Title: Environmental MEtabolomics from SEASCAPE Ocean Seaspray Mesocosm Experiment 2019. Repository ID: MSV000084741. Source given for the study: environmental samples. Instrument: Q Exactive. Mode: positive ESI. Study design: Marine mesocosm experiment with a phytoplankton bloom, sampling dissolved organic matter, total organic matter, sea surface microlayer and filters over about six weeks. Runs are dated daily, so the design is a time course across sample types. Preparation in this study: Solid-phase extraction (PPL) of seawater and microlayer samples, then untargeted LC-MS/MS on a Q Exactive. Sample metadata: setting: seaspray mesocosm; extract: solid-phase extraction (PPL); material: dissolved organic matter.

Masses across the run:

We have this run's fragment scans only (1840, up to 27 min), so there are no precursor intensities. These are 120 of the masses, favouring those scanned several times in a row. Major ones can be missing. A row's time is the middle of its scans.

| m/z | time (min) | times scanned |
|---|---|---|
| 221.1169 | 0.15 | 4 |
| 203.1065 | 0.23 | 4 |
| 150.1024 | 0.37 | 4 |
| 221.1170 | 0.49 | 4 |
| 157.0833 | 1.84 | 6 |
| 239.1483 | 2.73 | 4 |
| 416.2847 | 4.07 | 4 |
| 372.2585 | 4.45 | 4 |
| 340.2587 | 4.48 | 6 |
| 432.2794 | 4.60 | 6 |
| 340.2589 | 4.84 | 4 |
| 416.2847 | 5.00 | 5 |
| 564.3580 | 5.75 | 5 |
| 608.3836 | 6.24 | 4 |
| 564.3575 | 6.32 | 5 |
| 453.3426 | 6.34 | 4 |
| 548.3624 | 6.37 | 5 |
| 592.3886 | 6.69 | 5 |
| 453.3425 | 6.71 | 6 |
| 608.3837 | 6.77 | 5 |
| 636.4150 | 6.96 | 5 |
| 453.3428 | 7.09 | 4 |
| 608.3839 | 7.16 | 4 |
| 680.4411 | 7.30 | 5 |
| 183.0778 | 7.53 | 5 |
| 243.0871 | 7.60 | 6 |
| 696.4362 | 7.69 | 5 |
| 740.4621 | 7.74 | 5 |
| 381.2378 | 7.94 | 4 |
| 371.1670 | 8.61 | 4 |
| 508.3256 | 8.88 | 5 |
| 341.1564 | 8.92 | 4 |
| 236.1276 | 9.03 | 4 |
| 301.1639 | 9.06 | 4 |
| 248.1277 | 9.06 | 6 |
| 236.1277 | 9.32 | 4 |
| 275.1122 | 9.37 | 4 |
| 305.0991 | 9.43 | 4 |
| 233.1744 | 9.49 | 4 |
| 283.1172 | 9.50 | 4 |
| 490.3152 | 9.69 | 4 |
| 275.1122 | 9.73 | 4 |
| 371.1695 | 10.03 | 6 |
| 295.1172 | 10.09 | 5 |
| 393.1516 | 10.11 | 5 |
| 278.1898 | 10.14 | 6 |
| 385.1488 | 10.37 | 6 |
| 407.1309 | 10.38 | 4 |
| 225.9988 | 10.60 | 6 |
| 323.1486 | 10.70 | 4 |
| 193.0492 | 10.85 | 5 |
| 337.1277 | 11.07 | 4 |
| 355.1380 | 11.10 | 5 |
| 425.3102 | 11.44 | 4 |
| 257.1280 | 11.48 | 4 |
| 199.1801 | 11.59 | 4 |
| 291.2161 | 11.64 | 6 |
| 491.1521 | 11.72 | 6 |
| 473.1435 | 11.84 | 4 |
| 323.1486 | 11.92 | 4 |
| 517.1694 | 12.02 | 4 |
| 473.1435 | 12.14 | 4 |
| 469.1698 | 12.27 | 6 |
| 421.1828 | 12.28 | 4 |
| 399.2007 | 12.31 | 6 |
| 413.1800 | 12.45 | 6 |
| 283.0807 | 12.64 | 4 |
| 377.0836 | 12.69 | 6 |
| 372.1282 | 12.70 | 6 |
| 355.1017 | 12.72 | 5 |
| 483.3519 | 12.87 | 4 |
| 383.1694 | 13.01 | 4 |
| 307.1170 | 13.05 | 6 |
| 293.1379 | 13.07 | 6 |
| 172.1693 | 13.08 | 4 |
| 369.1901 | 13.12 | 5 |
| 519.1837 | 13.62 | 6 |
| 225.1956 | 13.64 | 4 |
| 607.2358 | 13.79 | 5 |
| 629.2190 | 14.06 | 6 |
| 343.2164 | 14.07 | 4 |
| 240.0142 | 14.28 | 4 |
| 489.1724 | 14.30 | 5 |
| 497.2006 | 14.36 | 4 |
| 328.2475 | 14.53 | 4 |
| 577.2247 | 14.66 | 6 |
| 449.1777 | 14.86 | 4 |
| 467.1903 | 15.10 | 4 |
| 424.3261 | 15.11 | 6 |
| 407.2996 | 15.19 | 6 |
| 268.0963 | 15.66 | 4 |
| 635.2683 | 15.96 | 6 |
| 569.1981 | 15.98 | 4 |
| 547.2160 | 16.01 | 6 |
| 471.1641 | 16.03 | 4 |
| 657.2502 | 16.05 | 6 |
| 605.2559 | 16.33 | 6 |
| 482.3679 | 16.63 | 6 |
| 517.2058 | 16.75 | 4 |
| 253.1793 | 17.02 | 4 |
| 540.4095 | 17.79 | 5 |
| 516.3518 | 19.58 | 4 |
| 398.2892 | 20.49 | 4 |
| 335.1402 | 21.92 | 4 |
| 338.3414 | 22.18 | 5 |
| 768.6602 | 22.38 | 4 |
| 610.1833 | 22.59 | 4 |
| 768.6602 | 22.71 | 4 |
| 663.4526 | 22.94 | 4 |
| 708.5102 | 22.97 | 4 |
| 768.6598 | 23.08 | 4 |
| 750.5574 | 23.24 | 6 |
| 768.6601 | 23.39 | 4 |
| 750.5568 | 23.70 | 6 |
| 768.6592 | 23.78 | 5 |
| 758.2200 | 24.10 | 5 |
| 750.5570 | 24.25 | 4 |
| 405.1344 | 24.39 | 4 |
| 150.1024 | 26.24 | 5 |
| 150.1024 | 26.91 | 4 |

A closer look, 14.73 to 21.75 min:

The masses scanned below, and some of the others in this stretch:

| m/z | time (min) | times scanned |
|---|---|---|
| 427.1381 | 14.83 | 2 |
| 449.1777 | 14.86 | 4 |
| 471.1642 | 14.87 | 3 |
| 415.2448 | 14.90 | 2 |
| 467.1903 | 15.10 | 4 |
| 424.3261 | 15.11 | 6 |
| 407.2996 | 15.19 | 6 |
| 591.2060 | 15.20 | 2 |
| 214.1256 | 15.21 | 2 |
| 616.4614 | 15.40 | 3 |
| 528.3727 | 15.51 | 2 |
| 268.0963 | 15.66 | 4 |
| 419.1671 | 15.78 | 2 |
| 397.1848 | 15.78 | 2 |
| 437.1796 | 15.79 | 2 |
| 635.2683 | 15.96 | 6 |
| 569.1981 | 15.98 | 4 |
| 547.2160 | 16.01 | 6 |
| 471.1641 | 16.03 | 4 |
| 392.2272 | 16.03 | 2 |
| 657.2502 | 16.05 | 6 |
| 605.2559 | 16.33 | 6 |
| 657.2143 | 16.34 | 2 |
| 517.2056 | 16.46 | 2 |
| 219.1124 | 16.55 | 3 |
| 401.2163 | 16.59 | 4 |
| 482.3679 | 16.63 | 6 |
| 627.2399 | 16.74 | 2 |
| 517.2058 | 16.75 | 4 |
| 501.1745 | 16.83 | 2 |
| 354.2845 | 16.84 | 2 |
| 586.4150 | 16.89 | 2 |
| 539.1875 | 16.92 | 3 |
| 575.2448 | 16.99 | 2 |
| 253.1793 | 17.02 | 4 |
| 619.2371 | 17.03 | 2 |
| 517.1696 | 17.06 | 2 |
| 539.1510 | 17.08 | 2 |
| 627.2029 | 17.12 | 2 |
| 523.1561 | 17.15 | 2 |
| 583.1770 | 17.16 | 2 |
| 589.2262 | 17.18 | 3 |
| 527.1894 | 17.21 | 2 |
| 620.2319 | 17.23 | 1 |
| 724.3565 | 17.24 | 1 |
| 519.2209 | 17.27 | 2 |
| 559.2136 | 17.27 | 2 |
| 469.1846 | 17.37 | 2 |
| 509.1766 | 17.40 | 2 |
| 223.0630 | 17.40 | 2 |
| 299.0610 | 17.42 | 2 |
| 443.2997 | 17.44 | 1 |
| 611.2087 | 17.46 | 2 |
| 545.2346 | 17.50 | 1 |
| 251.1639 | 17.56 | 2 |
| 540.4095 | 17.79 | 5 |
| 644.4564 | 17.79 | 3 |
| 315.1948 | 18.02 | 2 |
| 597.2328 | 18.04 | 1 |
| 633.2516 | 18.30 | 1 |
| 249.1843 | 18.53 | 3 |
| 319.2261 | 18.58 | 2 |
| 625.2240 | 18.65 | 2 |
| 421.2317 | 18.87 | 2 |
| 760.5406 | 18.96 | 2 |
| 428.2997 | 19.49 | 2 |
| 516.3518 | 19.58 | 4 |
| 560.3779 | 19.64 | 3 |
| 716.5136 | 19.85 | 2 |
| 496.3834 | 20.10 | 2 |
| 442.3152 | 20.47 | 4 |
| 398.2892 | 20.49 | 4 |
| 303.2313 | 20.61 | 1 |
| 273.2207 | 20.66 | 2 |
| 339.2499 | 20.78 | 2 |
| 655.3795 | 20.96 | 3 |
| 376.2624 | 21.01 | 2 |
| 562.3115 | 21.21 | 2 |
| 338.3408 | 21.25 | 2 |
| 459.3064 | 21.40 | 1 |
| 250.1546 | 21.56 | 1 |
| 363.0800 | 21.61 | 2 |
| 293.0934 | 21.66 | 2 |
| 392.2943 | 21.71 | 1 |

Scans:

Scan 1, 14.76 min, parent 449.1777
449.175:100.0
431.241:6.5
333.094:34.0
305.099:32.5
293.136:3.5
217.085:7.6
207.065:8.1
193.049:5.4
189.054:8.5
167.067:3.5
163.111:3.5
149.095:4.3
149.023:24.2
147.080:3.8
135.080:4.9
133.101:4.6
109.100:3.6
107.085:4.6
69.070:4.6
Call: Ion C21H30NaO9+, likely [M+Na]+ of C21H30O9; structure open.
Peak assignments: m/z 69.070 C5H9+ | m/z 107.085 C8H11+ | m/z 109.100 C8H13+ | m/z 133.101 C10H13+ | m/z 135.080 C9H11O+ | m/z 147.080 C10H11O+ | m/z 149.023 C8H5O3+ | m/z 149.095 C10H13O+ | m/z 163.111 C11H15O+ | m/z 167.067 C7H12NaO3+ | m/z 189.054 C11H9O3+ | m/z 193.049 C10H9O4+ | m/z 207.065 C11H11O4+ | m/z 217.085 C13H13O3+ | m/z 293.136 C14H22NaO5+ | m/z 305.099 C14H18NaO6+ | m/z 333.094 C15H18NaO7+ | m/z 449.175 C21H30NaO9+ (precursor)

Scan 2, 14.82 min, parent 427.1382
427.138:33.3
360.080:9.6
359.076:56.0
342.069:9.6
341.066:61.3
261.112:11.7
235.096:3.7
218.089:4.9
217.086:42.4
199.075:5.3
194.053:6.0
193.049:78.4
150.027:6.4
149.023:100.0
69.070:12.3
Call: Ion C23H23O8+, likely [M+H]+ of C23H22O8; structure open.
Peak assignments: m/z 69.070 C5H9+ | m/z 149.023 C8H5O3+ | m/z 193.049 C10H9O4+ | m/z 199.075 C13H11O2+ | m/z 217.086 C13H13O3+ | m/z 261.112 C15H17O4+ | m/z 341.066 C18H13O7+ | m/z 359.076 C18H15O8+ | m/z 427.138 C23H23O8+ (precursor)

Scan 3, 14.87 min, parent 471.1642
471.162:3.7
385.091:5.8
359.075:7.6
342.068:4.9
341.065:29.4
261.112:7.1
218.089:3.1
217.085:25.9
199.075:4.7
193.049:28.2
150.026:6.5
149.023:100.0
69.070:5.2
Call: Tentative composition C25H27O9+. Possibly formed in the source.
Peak assignments: m/z 69.070 C5H9+ | m/z 149.023 C8H5O3+ | m/z 193.049 C10H9O4+ | m/z 199.075 C13H11O2+ | m/z 217.085 C13H13O3+ | m/z 261.112 C15H17O4+ | m/z 341.065 C18H13O7+ | m/z 359.075 C18H15O8+ | m/z 385.091 C20H17O8+ | m/z 471.162 C25H27O9+ (precursor)

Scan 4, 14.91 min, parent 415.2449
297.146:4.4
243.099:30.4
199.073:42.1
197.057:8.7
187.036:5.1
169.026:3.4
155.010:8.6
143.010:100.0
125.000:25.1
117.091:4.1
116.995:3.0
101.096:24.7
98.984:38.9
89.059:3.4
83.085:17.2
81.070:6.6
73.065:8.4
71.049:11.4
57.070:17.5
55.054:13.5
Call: Ion C18H40O8P+, likely [M+H]+ of C18H39O8P; structure open. Likely class: Organic phosphoric acids and derivatives.
Peak assignments: m/z 55.054 C4H7+ | m/z 57.070 C4H9+ | m/z 71.049 C4H7O+ | m/z 73.065 C4H9O+ | m/z 81.070 C6H9+ | m/z 83.085 C6H11+ | m/z 98.984 H4O4P+ | m/z 101.096 C6H13O+ | m/z 117.091 C6H13O2+ | m/z 125.000 C2H6O4P+ | m/z 143.010 C2H8O5P+ | m/z 155.010 C3H8O5P+ | m/z 187.036 C4H12O6P+ | m/z 197.057 C6H14O5P+ | m/z 199.073 C6H16O5P+ | m/z 243.099 C8H20O6P+ | m/z 297.146 C12H26O6P+

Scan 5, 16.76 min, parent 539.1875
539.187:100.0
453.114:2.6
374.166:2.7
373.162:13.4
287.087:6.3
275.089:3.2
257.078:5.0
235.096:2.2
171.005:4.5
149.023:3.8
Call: Ion C27H32NaO10+, likely [M+Na]+ of C27H32O10; structure open.
Peak assignments: m/z 149.023 C8H5O3+ | m/z 235.096 C13H15O4+ | m/z 257.078 C13H14NaO4+ | m/z 275.089 C13H16NaO5+ | m/z 373.162 C19H26NaO6+ | m/z 453.114 C22H22NaO9+ | m/z 539.187 C27H32NaO10+ (precursor)

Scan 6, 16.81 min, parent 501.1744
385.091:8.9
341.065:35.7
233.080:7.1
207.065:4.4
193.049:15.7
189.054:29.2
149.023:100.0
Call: Ion formula C26H29O10+; adduct and structure open.
Peak assignments: m/z 149.023 C8H5O3+ | m/z 189.054 C11H9O3+ | m/z 193.049 C10H9O4+ | m/z 207.065 C11H11O4+ | m/z 233.080 C13H13O4+ | m/z 341.065 C18H13O7+ | m/z 385.091 C20H17O8+

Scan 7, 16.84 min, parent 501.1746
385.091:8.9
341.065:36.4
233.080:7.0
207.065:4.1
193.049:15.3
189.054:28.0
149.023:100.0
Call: Ion formula C26H29O10+; adduct and structure open.
Peak assignments: m/z 149.023 C8H5O3+ | m/z 189.054 C11H9O3+ | m/z 193.049 C10H9O4+ | m/z 207.065 C11H11O4+ | m/z 233.080 C13H13O4+ | m/z 341.065 C18H13O7+ | m/z 385.091 C20H17O8+

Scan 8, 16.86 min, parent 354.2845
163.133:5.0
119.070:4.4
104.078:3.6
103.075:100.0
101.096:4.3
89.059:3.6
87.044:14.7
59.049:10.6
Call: Ion C17H40NO6+, likely [M+NH4]+ of C17H36O6; structure open.
Candidates for C17H36O6 [M+NH4]+, with the chance of each: CCCCOCCOCCOCOCCOCCOCCCC, p=0.42 | other, p=0.58
Peak assignments: m/z 59.049 C3H7O+ | m/z 87.044 C4H7O2+ | m/z 101.096 C6H13O+ | m/z 103.075 C5H11O2+ | m/z 119.070 C5H11O3+ | m/z 163.133 C8H19O3+

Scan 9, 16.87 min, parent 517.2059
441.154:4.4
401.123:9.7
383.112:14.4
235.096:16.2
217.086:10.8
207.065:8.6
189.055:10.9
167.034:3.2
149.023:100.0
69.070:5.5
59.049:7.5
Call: Tentative composition C27H33O10+.
Peak assignments: m/z 59.049 C3H7O+ | m/z 69.070 C5H9+ | m/z 149.023 C8H5O3+ | m/z 189.055 C11H9O3+ | m/z 207.065 C11H11O4+ | m/z 217.086 C13H13O3+ | m/z 235.096 C13H15O4+ | m/z 383.112 C21H19O7+ | m/z 401.123 C21H21O8+ | m/z 441.154 C24H25O8+

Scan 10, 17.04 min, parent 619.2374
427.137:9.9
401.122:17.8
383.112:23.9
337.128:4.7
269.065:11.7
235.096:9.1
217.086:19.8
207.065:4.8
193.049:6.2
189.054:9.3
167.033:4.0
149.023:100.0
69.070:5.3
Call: Tentative composition C31H39O13+.
Peak assignments: m/z 69.070 C5H9+ | m/z 149.023 C8H5O3+ | m/z 189.054 C11H9O3+ | m/z 193.049 C10H9O4+ | m/z 207.065 C11H11O4+ | m/z 217.086 C13H13O3+ | m/z 235.096 C13H15O4+ | m/z 269.065 C12H13O7+ | m/z 337.128 C17H21O7+ | m/z 383.112 C21H19O7+ | m/z 401.122 C21H21O8+ | m/z 427.137 C23H23O8+

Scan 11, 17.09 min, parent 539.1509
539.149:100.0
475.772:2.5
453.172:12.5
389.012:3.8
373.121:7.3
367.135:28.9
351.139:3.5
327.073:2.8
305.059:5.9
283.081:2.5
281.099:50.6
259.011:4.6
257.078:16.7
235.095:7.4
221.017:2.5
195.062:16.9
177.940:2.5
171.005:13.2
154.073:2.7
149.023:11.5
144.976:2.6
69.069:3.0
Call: Ion C26H28NaO11+, likely [M+Na]+ of C26H28O11; structure open.
Candidates for C26H28O11 [M+Na]+, with the chance of each: O=C1OCCOCCOCCOC(=O)c2ccccc2C(=O)OCCOCCOC(=O)c2ccccc21 (in silico), p=0.10 | other, p=0.90
Peak assignments: m/z 69.069 C5H9+ | m/z 144.976 C4HO6+ | m/z 149.023 C8H5O3+ | m/z 195.062 C8H12NaO4+ | m/z 235.095 C13H15O4+ | m/z 257.078 C13H14NaO4+ | m/z 281.099 C12H18NaO6+ | m/z 283.081 C13H15O7+ | m/z 389.012 C17H9O11+ | m/z 539.149 C26H28NaO11+ (precursor)

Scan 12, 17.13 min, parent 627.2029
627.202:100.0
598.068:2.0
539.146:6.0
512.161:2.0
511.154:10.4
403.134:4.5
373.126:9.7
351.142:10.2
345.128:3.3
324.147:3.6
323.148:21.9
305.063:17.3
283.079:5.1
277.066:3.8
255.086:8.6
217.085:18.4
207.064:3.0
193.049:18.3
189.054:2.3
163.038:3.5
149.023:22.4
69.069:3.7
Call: Ion C30H36NaO13+, likely [M+Na]+ of C30H36O13; structure open.
Peak assignments: m/z 69.069 C5H9+ | m/z 149.023 C8H5O3+ | m/z 163.038 C9H7O3+ | m/z 189.054 C11H9O3+ | m/z 193.049 C10H9O4+ | m/z 207.064 C11H11O4+ | m/z 217.085 C13H13O3+ | m/z 255.086 C12H15O6+ | m/z 283.079 C13H15O7+ | m/z 305.063 C13H14NaO7+ | m/z 323.148 C17H23O6+ | m/z 324.147 C22H21NaO+• | m/z 351.142 C18H23O7+ | m/z 373.126 C18H22NaO7+ | m/z 627.202 C30H36NaO13+ (precursor)

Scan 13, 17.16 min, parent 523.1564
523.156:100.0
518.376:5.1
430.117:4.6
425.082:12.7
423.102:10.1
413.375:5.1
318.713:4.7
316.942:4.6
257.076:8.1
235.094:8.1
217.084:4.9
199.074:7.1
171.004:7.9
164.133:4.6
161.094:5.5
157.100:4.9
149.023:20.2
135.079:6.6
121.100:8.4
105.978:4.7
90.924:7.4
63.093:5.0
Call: Tentative composition C26H28NaO10+. A better scan would help confirm this.

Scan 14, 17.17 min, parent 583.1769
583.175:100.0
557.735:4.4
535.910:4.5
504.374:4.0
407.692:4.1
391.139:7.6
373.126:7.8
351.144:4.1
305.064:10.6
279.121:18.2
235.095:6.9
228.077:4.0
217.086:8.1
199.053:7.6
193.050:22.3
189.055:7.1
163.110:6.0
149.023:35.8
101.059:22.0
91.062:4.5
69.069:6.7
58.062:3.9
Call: Tentative composition C28H32NaO12+. A better scan would help confirm this.
Peak assignments: m/z 69.069 C5H9+ | m/z 101.059 C5H9O2+ | m/z 149.023 C8H5O3+ | m/z 163.110 C11H15O+ | m/z 193.050 C10H9O4+ | m/z 217.086 C13H13O3+ | m/z 228.077 C14H12O3+• | m/z 235.095 C13H15O4+ | m/z 279.121 C15H19O5+ | m/z 351.144 C18H23O7+ | m/z 583.175 C28H32NaO12+ (precursor)

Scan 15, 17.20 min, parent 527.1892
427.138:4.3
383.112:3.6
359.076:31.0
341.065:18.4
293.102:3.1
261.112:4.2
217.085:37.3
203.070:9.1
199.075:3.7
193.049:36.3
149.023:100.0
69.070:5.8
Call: Tentative composition C28H31O10+.
Peak assignments: m/z 69.070 C5H9+ | m/z 149.023 C8H5O3+ | m/z 193.049 C10H9O4+ | m/z 203.070 C12H11O3+ | m/z 217.085 C13H13O3+ | m/z 261.112 C15H17O4+ | m/z 341.065 C18H13O7+ | m/z 359.076 C18H15O8+ | m/z 427.138 C23H23O8+

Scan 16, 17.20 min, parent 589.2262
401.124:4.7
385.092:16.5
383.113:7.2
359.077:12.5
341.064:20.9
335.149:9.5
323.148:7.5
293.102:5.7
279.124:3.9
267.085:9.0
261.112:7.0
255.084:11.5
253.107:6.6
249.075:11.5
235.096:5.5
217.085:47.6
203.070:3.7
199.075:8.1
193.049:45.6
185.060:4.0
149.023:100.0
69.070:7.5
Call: Ion C30H37O12+, likely [M+H]+ of C30H36O12; structure open.
Peak assignments: m/z 69.070 C5H9+ | m/z 149.023 C8H5O3+ | m/z 185.060 C12H9O2+ | m/z 193.049 C10H9O4+ | m/z 199.075 C13H11O2+ | m/z 217.085 C13H13O3+ | m/z 235.096 C13H15O4+ | m/z 249.075 C13H13O5+ | m/z 253.107 C13H17O5+ | m/z 261.112 C15H17O4+ | m/z 267.085 C13H15O6+ | m/z 293.102 C15H17O6+ | m/z 323.148 C17H23O6+ | m/z 335.149 C18H23O6+ | m/z 341.064 C18H13O7+

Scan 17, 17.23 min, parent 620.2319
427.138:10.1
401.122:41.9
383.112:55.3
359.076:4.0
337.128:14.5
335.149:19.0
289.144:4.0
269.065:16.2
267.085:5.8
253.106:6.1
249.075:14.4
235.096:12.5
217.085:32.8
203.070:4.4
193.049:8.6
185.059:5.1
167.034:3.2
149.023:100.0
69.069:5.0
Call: Ion C30H38NO13+, likely [M+NH4]+ of C30H34O13; structure open.
Peak assignments: m/z 69.069 C5H9+ | m/z 149.023 C8H5O3+ | m/z 185.059 C12H9O2+ | m/z 193.049 C10H9O4+ | m/z 203.070 C12H11O3+ | m/z 217.085 C13H13O3+ | m/z 235.096 C13H15O4+ | m/z 249.075 C13H13O5+ | m/z 253.106 C13H17O5+ | m/z 267.085 C13H15O6+ | m/z 269.065 C12H13O7+ | m/z 335.149 C18H23O6+ | m/z 337.128 C17H21O7+ | m/z 383.112 C21H19O7+ | m/z 401.122 C21H21O8+ | m/z 427.138 C23H23O8+

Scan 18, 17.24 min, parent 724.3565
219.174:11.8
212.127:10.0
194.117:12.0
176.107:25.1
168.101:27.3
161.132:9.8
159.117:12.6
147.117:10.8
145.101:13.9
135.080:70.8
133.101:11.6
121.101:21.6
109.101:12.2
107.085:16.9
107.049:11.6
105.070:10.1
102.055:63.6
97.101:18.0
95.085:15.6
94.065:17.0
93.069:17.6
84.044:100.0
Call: Tentative formulas, best first: C33H60NO12P2+, score 0.54; C33H58NO14S+, score 0.11. Assuming C33H60NO12P2+: fragments: 219.174 C15H23O+, 212.127 C11H18NO3+, 194.117 C11H16NO2+, 176.107 C11H14NO+, 168.101 C9H14NO2+, 161.132 C12H17+, 159.117 C12H15+, 147.117 C11H15+, 145.101 C11H13+, 135.080 C9H11O+, 133.101 C10H13+, 121.101 C9H13+, 109.101 C8H13+, 107.085 C8H11+, 107.049 C7H7O+, 105.070 C8H9+, 102.055 C4H8NO2+, 97.101 C7H13+, 95.085 C7H11+, 94.065 C6H8N+, 93.069 C7H9+, 84.044 C4H6NO+. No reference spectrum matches.

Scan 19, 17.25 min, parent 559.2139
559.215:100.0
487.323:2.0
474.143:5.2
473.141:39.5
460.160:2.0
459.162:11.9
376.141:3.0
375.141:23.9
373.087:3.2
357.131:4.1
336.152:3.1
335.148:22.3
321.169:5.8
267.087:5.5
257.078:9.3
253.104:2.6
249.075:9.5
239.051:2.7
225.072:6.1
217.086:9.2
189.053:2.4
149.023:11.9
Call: Ion C27H36NaO11+, likely [M+Na]+ of C27H36O11; structure open.
Peak assignments: m/z 149.023 C8H5O3+ | m/z 217.086 C13H13O3+ | m/z 225.072 C9H14NaO5+ | m/z 239.051 C9H12NaO6+ | m/z 249.075 C13H13O5+ | m/z 253.104 C11H18NaO5+ | m/z 257.078 C13H14NaO4+ | m/z 321.169 C18H25O5+ | m/z 335.148 C18H23O6+ | m/z 357.131 C18H22NaO6+ | m/z 373.087 C17H18NaO8+ | m/z 375.141 C18H24NaO7+ | m/z 459.162 C22H28NaO9+ | m/z 473.141 C22H26NaO10+ | m/z 559.215 C27H36NaO11+ (precursor)

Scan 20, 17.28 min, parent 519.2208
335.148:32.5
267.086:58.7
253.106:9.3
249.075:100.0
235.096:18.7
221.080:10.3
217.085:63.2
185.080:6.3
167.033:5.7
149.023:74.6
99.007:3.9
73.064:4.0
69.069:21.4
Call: Elutes with scan 19, and the two masses fit one molecule, C27H36O11, as [M+Na]+ there and [M+H-H2O]+ here. Going by this scan only: Tentative formulas, best first: C27H35O10+, score 0.78. Assuming C27H35O10+: fragment formulas: 335.148 C18H23O6+, 267.086 C13H15O6+, 253.106 C13H17O5+, 249.075 C13H13O5+, 235.096 C13H15O4+, 221.080 C12H13O4+, 217.085 C13H13O3+, 185.080 C9H13O4+, 167.033 C8H7O4+, 149.023 C8H5O3+, 73.064 C4H9O+, 69.069 C5H9+. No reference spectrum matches.

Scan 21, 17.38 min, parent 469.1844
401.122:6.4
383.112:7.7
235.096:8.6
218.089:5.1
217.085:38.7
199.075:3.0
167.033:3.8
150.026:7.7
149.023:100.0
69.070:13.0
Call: Tentative composition C26H29O8+.
Peak assignments: m/z 69.070 C5H9+ | m/z 149.023 C8H5O3+ | m/z 217.085 C13H13O3+ | m/z 235.096 C13H15O4+ | m/z 383.112 C21H19O7+ | m/z 401.122 C21H21O8+

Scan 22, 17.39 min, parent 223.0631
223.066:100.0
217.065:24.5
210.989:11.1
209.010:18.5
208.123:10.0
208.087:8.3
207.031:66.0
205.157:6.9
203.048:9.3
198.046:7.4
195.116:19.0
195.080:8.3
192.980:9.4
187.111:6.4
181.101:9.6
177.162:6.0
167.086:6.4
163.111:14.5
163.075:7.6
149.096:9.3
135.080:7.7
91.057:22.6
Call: Fragments with one fitting formula: 135.080 C9H11O+. No formula scored well. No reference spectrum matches.

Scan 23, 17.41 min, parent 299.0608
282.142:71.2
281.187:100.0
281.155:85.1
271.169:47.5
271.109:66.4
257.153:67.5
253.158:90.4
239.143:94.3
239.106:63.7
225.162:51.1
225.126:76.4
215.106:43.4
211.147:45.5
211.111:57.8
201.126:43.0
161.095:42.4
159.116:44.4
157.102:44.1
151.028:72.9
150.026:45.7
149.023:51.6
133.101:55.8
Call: No formula scored well. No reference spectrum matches.

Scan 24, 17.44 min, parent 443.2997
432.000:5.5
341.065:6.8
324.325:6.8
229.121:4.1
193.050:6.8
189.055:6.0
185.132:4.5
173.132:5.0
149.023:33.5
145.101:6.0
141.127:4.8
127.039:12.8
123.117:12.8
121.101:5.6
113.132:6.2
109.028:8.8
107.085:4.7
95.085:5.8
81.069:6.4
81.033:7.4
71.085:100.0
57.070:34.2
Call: Tentative composition C24H43O7+.
Peak assignments: m/z 57.070 C4H9+ | m/z 71.085 C5H11+ | m/z 81.033 C5H5O+ | m/z 81.069 C6H9+ | m/z 95.085 C7H11+ | m/z 107.085 C8H11+ | m/z 109.028 C6H5O2+ | m/z 113.132 C8H17+ | m/z 121.101 C9H13+ | m/z 123.117 C9H15+ | m/z 127.039 C6H7O3+ | m/z 141.127 C9H17O+ | m/z 145.101 C11H13+ | m/z 149.023 C8H5O3+ | m/z 173.132 C13H17+ | m/z 185.132 C14H17+ | m/z 189.055 C11H9O3+ | m/z 193.050 C10H9O4+ | m/z 229.121 C15H17O2+

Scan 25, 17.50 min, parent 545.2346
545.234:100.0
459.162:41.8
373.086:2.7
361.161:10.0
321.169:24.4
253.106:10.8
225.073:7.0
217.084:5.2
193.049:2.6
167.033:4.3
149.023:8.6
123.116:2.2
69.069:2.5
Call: Ion C27H38NaO10+, likely [M+Na]+ of C27H38O10; structure open.
Peak assignments: m/z 69.069 C5H9+ | m/z 123.116 C9H15+ | m/z 149.023 C8H5O3+ | m/z 167.033 C8H7O4+ | m/z 193.049 C10H9O4+ | m/z 225.073 C9H14NaO5+ | m/z 253.106 C13H17O5+ | m/z 321.169 C18H25O5+ | m/z 361.161 C18H26NaO6+ | m/z 459.162 C22H28NaO9+ | m/z 545.234 C27H38NaO10+ (precursor)

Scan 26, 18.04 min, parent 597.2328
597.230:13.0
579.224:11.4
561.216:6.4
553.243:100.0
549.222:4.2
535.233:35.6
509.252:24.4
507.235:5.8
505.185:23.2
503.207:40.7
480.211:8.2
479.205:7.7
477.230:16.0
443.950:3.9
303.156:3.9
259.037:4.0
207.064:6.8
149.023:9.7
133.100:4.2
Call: Tentative composition C33H33N4O7+.
Peak assignments: m/z 133.100 C10H13+ | m/z 149.023 C8H5O3+ | m/z 207.064 C11H11O4+ | m/z 477.230 C32H31NO3+• | m/z 503.207 C31H27N4O3+ | m/z 505.185 C30H25N4O4+ | m/z 509.252 C31H33N4O3+ | m/z 535.233 C32H31N4O4+ | m/z 553.243 C32H33N4O5+ | m/z 579.224 C33H31N4O6+ | m/z 597.230 C33H33N4O7+ (precursor)

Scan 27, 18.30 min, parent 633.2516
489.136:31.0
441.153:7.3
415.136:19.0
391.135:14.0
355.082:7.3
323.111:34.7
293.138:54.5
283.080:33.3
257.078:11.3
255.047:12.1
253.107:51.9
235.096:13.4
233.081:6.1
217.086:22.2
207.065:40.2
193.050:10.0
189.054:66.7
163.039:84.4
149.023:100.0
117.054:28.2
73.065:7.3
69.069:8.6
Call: Tentative composition C32H41O13+.
Peak assignments: m/z 69.069 C5H9+ | m/z 73.065 C4H9O+ | m/z 117.054 C5H9O3+ | m/z 149.023 C8H5O3+ | m/z 163.039 C9H7O3+ | m/z 189.054 C11H9O3+ | m/z 193.050 C10H9O4+ | m/z 207.065 C11H11O4+ | m/z 217.086 C13H13O3+ | m/z 233.081 C13H13O4+ | m/z 235.096 C13H15O4+ | m/z 253.107 C13H17O5+ | m/z 283.080 C13H15O7+ | m/z 293.138 C16H21O5+ | m/z 323.111 C16H19O7+ | m/z 415.136 C22H23O8+ | m/z 441.153 C24H25O8+ | m/z 489.136 C24H25O11+

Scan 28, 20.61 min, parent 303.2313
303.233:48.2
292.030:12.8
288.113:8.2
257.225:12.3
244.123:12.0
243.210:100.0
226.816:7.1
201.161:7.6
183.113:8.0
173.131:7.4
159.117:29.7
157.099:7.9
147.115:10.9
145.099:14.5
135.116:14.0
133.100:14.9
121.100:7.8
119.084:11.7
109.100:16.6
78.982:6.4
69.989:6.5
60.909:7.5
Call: Ion C20H31O2+, likely [M+H]+ of C20H30O2; structure open.
Peak assignments: m/z 109.100 C8H13+ | m/z 121.100 C9H13+ | m/z 133.100 C10H13+ | m/z 135.116 C10H15+ | m/z 159.117 C12H15+ | m/z 173.131 C13H17+ | m/z 243.210 C18H27+ | m/z 303.233 C20H31O2+ (precursor)

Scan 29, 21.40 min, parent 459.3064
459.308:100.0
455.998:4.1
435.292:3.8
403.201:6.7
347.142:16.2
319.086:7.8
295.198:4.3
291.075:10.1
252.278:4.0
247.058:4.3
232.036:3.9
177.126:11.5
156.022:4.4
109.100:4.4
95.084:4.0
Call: Tentative composition C26H44NaO5+. Another ion of the same compound would help confirm this.

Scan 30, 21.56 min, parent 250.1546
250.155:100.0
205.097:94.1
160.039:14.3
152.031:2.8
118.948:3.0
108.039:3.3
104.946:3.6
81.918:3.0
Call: [M+H]+ of C13H19N3O2, probably Amidantel, COCC(=O)Nc1ccc(N=C(C)N(C)C)cc1.
Candidates for C13H19N3O2 [M+H]+, with the chance of each: Amidantel, COCC(=O)Nc1ccc(N=C(C)N(C)C)cc1, p=0.76 | other, p=0.24
Peak assignments: m/z 205.097 C11H13N2O2+ | m/z 250.155 C13H20N3O2+ (precursor)

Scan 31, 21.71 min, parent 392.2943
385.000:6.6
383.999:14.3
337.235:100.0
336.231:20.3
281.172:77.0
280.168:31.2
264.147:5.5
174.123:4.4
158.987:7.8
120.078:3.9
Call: Ion formula C27H38NO+; adduct and structure open. A better scan would help confirm this. Some main peaks are unassigned, so the spectrum may be mixed.

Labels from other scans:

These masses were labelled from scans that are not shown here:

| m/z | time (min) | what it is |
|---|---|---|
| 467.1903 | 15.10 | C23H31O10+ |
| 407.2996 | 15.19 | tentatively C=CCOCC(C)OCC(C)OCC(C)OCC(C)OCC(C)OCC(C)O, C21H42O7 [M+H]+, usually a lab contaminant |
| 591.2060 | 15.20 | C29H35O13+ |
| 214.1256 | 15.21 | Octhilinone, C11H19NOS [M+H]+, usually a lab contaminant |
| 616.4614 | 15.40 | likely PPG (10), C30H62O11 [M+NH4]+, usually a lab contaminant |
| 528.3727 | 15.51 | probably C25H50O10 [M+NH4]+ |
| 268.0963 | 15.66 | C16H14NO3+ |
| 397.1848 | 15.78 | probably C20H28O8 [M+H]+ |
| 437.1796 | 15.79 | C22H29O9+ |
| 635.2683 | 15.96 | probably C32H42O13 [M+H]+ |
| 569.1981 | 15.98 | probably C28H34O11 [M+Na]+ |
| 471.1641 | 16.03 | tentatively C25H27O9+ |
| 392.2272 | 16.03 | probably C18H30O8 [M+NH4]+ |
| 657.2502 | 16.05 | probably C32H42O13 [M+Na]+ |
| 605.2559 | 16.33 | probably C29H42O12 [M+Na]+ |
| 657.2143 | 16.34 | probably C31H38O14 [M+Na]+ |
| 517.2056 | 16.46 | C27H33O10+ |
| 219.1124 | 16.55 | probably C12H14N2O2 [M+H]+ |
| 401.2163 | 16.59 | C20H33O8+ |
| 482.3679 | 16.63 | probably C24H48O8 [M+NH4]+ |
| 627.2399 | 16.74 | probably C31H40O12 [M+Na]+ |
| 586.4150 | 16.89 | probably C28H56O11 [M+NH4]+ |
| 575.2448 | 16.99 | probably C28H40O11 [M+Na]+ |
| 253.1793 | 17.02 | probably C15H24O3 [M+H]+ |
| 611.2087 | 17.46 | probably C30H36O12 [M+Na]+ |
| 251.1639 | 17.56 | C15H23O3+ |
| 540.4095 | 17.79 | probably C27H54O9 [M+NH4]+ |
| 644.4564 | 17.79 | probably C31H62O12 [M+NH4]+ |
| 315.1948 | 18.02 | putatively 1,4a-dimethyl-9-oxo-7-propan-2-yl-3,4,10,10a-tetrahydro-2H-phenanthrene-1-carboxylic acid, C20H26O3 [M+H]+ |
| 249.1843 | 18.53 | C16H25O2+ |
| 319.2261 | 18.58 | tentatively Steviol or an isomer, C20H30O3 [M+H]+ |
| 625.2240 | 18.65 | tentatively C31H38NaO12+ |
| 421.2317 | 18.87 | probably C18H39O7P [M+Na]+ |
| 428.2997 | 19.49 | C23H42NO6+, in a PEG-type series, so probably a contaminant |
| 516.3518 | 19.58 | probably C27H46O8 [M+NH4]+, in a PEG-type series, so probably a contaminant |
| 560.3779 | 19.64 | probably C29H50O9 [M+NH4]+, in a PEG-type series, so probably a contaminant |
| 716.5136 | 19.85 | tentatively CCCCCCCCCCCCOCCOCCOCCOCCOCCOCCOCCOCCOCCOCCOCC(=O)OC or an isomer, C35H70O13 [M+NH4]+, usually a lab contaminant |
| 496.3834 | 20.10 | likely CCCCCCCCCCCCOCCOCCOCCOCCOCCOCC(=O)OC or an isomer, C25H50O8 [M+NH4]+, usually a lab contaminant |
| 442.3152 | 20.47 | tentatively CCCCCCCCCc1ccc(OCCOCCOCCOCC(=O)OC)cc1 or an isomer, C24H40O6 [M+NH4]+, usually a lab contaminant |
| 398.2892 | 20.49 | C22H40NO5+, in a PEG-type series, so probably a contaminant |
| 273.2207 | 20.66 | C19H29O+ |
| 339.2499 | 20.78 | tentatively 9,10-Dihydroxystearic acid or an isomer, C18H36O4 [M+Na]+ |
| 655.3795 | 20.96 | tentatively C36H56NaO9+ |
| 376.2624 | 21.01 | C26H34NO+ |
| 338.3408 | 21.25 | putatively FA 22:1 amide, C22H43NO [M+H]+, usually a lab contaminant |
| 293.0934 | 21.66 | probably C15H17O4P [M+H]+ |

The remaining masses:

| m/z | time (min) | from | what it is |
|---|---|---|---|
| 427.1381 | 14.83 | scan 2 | probably C23H22O8 [M+H]+, in a PEG-type series, so probably a contaminant |
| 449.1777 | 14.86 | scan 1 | probably C21H30O9 [M+Na]+ |
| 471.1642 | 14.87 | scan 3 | tentatively C25H27O9+, in a PEG-type series, so probably a contaminant |
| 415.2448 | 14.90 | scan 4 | probably C18H39O8P [M+H]+ |
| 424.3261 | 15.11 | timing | probably [M+NH4]+ of the molecule that gives 407.2996 (tentatively C=CCOCC(C)OCC(C)OCC(C)OCC(C)OCC(C)OCC(C)O), usually a lab contaminant |
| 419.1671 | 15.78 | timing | probably [M+Na]+ of the molecule that gives 397.1848 (C20H28O8) |
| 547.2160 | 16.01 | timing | probably [M+H]+ of the molecule that gives 569.1981 (C28H34O11) |
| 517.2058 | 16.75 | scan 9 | tentatively C27H33O10+ |
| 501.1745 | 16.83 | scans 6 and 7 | C26H29O10+ |
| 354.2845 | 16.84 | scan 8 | probably C17H36O6 [M+NH4]+ |
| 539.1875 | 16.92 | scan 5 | probably C27H32O10 [M+Na]+ |
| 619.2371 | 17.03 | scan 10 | tentatively C31H39O13+ |
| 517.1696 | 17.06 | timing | probably [M+H]+ of the molecule that gives 539.1510 (C26H28O11) |
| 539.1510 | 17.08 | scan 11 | probably C26H28O11 [M+Na]+ |
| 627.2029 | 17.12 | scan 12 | probably C30H36O13 [M+Na]+ |
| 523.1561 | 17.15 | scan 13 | tentatively C26H28NaO10+ |
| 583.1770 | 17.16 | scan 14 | tentatively C28H32NaO12+ |
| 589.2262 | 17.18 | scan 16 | probably C30H36O12 [M+H]+ |
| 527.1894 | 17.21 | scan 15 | tentatively C28H31O10+ |
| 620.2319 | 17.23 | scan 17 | probably C30H34O13 [M+NH4]+ |
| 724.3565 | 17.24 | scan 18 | not assigned |
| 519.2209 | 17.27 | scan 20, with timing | probably [M+H-H2O]+ of the molecule that gives 559.2136 (C27H36O11) |
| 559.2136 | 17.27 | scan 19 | probably C27H36O11 [M+Na]+ |
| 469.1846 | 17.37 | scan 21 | tentatively C26H29O8+ |
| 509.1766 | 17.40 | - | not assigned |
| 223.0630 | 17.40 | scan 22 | not assigned |
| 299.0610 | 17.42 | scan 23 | not assigned |
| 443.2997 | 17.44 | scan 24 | tentatively C24H43O7+ |
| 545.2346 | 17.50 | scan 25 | probably C27H38O10 [M+Na]+ |
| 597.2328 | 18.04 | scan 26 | tentatively C33H33N4O7+ |
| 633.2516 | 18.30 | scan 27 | tentatively C32H41O13+ |
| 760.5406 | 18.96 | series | likely a PEG-type polymer or detergent, one of a series with steps of C2H4O |
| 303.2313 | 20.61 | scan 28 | probably C20H30O2 [M+H]+ |
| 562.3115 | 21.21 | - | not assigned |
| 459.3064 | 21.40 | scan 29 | tentatively C26H44NaO5+ |
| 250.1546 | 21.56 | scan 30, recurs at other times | likely Amidantel, C13H19N3O2 [M+H]+ (perhaps background, or a peak's tail) |
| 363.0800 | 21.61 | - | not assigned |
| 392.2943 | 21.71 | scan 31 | probably C27H38NO+ (the spectrum may be mixed) |

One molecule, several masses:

- At 15.19 min, 2 masses probably come from one molecule, tentatively C=CCOCC(C)OCC(C)OCC(C)OCC(C)OCC(C)OCC(C)O (C21H42O7), usually a lab contaminant: 407.2996 [M+H]+ and 424.3261 [M+NH4]+.
- At 15.78 min, 2 masses probably come from one molecule, C20H28O8: 397.1848 [M+H]+ and 419.1671 [M+Na]+.
- At 15.98 min, 2 masses probably come from one molecule, C28H34O11: 569.1981 [M+Na]+ and 547.2160 [M+H]+.
- At 17.08 min, 2 masses probably come from one molecule, C26H28O11: 539.1510 [M+Na]+ and 517.1696 [M+H]+.
- At 17.27 min, 2 masses probably come from one molecule, C27H36O11: 559.2136 [M+Na]+ and 519.2209 [M+H-H2O]+.